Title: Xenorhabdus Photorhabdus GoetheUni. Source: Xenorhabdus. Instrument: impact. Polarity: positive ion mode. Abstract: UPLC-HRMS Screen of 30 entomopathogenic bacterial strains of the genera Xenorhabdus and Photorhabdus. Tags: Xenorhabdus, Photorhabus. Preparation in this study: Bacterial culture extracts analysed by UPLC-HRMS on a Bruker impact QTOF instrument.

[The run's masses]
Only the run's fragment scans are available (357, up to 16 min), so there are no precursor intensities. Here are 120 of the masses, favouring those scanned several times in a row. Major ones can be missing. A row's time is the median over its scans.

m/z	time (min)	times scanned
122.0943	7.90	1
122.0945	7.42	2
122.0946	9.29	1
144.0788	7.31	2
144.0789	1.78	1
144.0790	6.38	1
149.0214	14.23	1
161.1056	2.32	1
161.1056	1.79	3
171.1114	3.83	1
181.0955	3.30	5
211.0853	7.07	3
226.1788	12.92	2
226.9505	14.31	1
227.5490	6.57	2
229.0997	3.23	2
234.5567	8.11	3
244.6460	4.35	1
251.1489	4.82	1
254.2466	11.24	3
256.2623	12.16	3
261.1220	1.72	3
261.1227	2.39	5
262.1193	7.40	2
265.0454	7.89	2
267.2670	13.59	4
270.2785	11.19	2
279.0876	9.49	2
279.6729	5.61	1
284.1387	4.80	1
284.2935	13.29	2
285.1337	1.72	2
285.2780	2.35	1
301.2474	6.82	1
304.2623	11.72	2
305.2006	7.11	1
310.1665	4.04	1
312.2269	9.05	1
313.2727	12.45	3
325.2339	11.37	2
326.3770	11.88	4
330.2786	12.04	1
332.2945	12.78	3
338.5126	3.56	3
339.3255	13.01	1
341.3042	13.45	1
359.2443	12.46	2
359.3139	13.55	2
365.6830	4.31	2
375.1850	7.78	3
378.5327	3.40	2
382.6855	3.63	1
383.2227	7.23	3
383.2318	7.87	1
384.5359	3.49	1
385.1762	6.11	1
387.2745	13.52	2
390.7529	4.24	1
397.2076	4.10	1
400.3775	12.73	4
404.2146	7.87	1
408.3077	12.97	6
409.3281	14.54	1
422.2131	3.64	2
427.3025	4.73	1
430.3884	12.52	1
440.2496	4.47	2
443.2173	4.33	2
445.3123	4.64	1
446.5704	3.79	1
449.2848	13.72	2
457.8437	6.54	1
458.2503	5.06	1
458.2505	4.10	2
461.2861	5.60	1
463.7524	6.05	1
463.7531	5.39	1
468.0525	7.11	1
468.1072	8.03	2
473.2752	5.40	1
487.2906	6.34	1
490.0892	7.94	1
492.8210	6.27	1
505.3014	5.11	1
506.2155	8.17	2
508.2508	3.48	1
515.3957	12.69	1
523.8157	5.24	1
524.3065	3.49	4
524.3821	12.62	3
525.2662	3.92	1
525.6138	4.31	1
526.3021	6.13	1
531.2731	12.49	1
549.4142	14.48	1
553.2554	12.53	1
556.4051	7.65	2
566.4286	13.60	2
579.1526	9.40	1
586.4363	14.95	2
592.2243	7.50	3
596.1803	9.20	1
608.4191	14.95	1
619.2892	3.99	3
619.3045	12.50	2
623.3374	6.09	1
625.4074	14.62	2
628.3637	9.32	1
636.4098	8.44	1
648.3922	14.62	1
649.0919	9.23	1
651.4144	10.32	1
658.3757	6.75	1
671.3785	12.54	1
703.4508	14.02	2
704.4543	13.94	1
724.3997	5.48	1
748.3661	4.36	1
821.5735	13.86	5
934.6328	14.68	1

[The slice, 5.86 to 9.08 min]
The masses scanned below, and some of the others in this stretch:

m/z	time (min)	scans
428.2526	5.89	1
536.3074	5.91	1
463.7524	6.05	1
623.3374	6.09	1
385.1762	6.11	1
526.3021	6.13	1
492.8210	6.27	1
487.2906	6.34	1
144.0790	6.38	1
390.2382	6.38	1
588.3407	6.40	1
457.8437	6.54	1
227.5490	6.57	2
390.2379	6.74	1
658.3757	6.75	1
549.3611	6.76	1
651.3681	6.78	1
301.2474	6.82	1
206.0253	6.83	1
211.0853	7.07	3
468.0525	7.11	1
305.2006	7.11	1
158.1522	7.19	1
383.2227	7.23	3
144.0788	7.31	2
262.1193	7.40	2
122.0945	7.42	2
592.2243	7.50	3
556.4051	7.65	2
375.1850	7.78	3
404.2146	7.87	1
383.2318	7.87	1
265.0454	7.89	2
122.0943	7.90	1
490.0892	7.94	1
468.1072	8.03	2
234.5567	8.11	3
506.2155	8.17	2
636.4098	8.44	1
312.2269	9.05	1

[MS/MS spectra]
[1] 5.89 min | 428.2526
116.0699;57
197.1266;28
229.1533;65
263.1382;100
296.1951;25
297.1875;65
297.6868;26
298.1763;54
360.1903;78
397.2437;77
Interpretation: Ranked ion formulas (unconfirmed): C24H34N3O4+, score 0.24. Losses from the precursor: C5H8 to 360.1903. Low-mass fragments fit 116.0699 C5H10NO2+.

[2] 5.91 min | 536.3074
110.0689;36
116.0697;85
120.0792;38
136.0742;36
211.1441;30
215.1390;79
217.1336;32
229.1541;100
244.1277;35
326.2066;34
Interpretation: Composition C26H42N5O7+; not identified further. A better scan would help confirm this.
Assigned peaks:
- 110.0689 = C5H8N3+
- 116.0697 = C5H10NO2+
- 120.0792 = C8H10N+
- 136.0742 = C8H10NO+
- 217.1336 = C13H17N2O+
- 244.1277 = C10H18N3O4+

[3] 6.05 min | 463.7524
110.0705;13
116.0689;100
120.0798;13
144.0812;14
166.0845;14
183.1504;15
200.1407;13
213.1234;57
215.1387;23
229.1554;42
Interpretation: Low-mass fragments fit 116.0689 C5H10NO2+.

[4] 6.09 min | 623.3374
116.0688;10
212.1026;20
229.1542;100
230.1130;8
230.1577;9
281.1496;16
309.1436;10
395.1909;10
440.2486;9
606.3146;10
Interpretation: Likely formula C29H46N6O9 ([M+H]+, ion C29H47N6O9+).
Assigned peaks:
- 116.0688 = C5H10NO2+
- 395.1909 = C18H27N4O6+

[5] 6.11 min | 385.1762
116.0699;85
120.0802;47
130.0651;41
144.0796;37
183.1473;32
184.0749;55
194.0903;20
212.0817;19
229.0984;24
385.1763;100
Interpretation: Ranked ion formulas (unconfirmed): C21H25N2O5+, score 0.19. Low-mass fragments fit 120.0802 C8H10N+, 116.0699 C5H10NO2+. Possible markers: 120.0802 (phenylalanine immonium).

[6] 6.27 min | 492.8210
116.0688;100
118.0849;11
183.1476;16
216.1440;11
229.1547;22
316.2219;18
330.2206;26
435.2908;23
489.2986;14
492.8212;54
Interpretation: Low-mass fragments fit 118.0849 C5H12NO2+, 116.0688 C5H10NO2+.

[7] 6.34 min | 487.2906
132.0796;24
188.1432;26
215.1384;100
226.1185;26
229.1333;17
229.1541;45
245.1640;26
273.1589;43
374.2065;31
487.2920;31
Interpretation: Likely formula C26H38N4O5 ([M+H]+, ion C26H39N4O5+). A better scan would help confirm this.
Assigned peaks:
- 132.0796 = C9H10N+
- 188.1432 = C13H18N+
- 215.1384 = C10H19N2O3+
- 229.1333 = C14H17N2O+
- 245.1640 = C15H21N2O+
- 273.1589 = C16H21N2O2+
- 487.2920 = C26H39N4O5+ (precursor)

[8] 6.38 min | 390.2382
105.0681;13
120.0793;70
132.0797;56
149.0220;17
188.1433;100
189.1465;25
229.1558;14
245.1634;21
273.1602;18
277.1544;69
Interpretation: Ion formula probably C21H32N3O4+. A better scan would help confirm this.
Assigned peaks:
- 105.0681 = C8H9+
- 120.0793 = C8H10N+
- 132.0797 = C9H10N+
- 149.0220 = C8H5O3+
- 188.1433 = C13H18N+
- 229.1558 = C16H21O+
- 245.1634 = C15H21N2O+
- 273.1602 = C16H21N2O2+

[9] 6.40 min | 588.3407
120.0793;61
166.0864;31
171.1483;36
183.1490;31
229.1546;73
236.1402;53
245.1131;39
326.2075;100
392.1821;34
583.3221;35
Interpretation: No confident match or formula.

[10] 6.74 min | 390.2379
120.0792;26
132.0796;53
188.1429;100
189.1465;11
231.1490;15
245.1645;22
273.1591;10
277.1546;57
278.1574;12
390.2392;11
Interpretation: Ion formula probably C21H32N3O4+.
Assigned peaks:
- 120.0792 = C8H10N+
- 132.0796 = C9H10N+
- 188.1429 = C13H18N+
- 231.1490 = C14H19N2O+
- 245.1645 = C15H21N2O+
- 273.1591 = C16H21N2O2+
- 390.2392 = C21H32N3O4+ (precursor)

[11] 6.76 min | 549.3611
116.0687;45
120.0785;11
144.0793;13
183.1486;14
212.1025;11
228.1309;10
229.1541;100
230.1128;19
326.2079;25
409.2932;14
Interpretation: Low-mass fragments fit 116.0687 C5H10NO2+.

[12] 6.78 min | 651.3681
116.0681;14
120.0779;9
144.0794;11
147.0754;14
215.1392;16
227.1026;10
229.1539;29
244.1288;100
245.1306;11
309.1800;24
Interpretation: Likely formula C31H50N6O9 ([M+H]+, ion C31H51N6O9+).
Candidates for C31H50N6O9 [M+H]+, with the chance of each:
- CCCCCC=CC(=O)NC(CO)C(=O)N1CCCC1C(=O)NC(C(=O)N1CCCC1C(=O)NC(CCC(N)=O)C(=O)O)C(C)C (in silico): 0.14
- none of these: 0.86
Assigned peaks:
- 120.0779 = C8H10N+
- 144.0794 = C10H10N+
- 147.0754 = C5H11N2O3+

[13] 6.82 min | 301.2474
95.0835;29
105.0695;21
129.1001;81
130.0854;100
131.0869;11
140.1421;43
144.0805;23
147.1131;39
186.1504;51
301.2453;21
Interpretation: [M+H]+ of C16H32N2O3; a weak lead is Lys-C10:0, CCCCCCCCCC(=O)NC(CCCCN)C(=O)O or something close to it.
Candidates for C16H32N2O3 [M+H]+, with the chance of each:
- Lys-C10:0, CCCCCCCCCC(=O)NC(CCCCN)C(=O)O: 0.20
- C10:0 N-Acyl Lysine, CCCCCCCCCC(=O)NCCCCC(N)C(=O)O: 0.05
- none of these: 0.75
Assigned peaks:
- 95.0835 = C7H11+
- 105.0695 = C8H9+
- 129.1001 = C6H13N2O+
- 130.0854 = C6H12NO2+
- 140.1421 = C9H18N+
- 144.0805 = C10H10N+
- 147.1131 = C6H15N2O2+
- 301.2453 = C16H33N2O3+ (precursor)

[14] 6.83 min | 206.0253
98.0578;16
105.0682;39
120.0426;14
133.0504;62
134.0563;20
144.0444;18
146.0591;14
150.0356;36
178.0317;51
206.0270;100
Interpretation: Ion formula probably C10H8NO2S+. The call may need more than this one scan.
Candidates for C10H7NO2S [M+H]+, with the chance of each:
- O=Cc1csc(-c2ccccc2O)n1: 0.11
- 4-(3-hydroxy-2-pyridinyl)thiophene-2-carbaldehyde, O=Cc1cc(-c2ncccc2O)cs1: 0.04
- 5-(3-hydroxy-2-pyridinyl)thiophene-2-carbaldehyde, O=Cc1ccc(-c2ncccc2O)s1: 0.03
- none of these: 0.82
Assigned peaks:
- 120.0426 = C7H6NO+ (C3H2OS lost)
- 144.0444 = C9H6NO+ (CH2OS lost)
- 146.0591 = C9H8NO+ (COS lost)
- 150.0356 = C8H8NS+ (C2O2 lost)
- 178.0317 = C9H8NOS+ (CO lost)
- 206.0270 = C10H8NO2S+ (precursor)

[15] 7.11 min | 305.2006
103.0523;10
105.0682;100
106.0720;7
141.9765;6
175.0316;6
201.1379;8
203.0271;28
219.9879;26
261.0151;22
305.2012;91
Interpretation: Ranked ion formulas (unconfirmed): C21H25N2+, score 0.44.

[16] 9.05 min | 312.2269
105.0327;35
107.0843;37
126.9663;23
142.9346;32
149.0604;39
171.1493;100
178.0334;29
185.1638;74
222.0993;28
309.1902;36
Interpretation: Low-mass fragments fit 171.1493 C9H19N2O+.

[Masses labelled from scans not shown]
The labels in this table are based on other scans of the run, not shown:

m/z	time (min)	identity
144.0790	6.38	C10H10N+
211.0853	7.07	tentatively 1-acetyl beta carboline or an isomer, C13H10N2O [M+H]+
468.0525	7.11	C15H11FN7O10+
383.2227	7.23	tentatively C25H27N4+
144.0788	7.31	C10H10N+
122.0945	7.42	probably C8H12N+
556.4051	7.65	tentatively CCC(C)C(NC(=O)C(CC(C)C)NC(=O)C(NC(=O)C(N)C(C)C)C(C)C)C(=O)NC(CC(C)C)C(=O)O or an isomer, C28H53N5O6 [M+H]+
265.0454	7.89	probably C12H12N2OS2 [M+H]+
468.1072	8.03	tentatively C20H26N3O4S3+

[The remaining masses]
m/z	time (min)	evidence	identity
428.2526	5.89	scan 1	unlabelled
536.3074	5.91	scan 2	probably C26H42N5O7+
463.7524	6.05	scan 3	unlabelled
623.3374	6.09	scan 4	probably C29H46N6O9 [M+H]+
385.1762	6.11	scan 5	unlabelled
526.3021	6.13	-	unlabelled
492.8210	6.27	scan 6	unlabelled
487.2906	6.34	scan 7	probably C26H38N4O5 [M+H]+
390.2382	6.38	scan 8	tentatively C21H32N3O4+
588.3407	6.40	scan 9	unlabelled
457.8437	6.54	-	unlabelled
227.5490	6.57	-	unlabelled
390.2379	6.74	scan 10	tentatively C21H32N3O4+
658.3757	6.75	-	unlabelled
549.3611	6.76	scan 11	unlabelled
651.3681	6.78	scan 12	probably C31H50N6O9 [M+H]+
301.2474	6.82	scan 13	tentatively Lys-C10:0 or an isomer, C16H32N2O3 [M+H]+
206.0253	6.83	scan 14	tentatively C10H8NO2S+
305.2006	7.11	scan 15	unlabelled
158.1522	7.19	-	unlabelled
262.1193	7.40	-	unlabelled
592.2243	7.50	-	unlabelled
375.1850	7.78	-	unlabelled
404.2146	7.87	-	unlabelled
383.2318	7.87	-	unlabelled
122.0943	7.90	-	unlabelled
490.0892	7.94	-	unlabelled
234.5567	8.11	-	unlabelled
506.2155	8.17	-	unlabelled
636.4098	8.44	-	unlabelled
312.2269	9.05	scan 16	unlabelled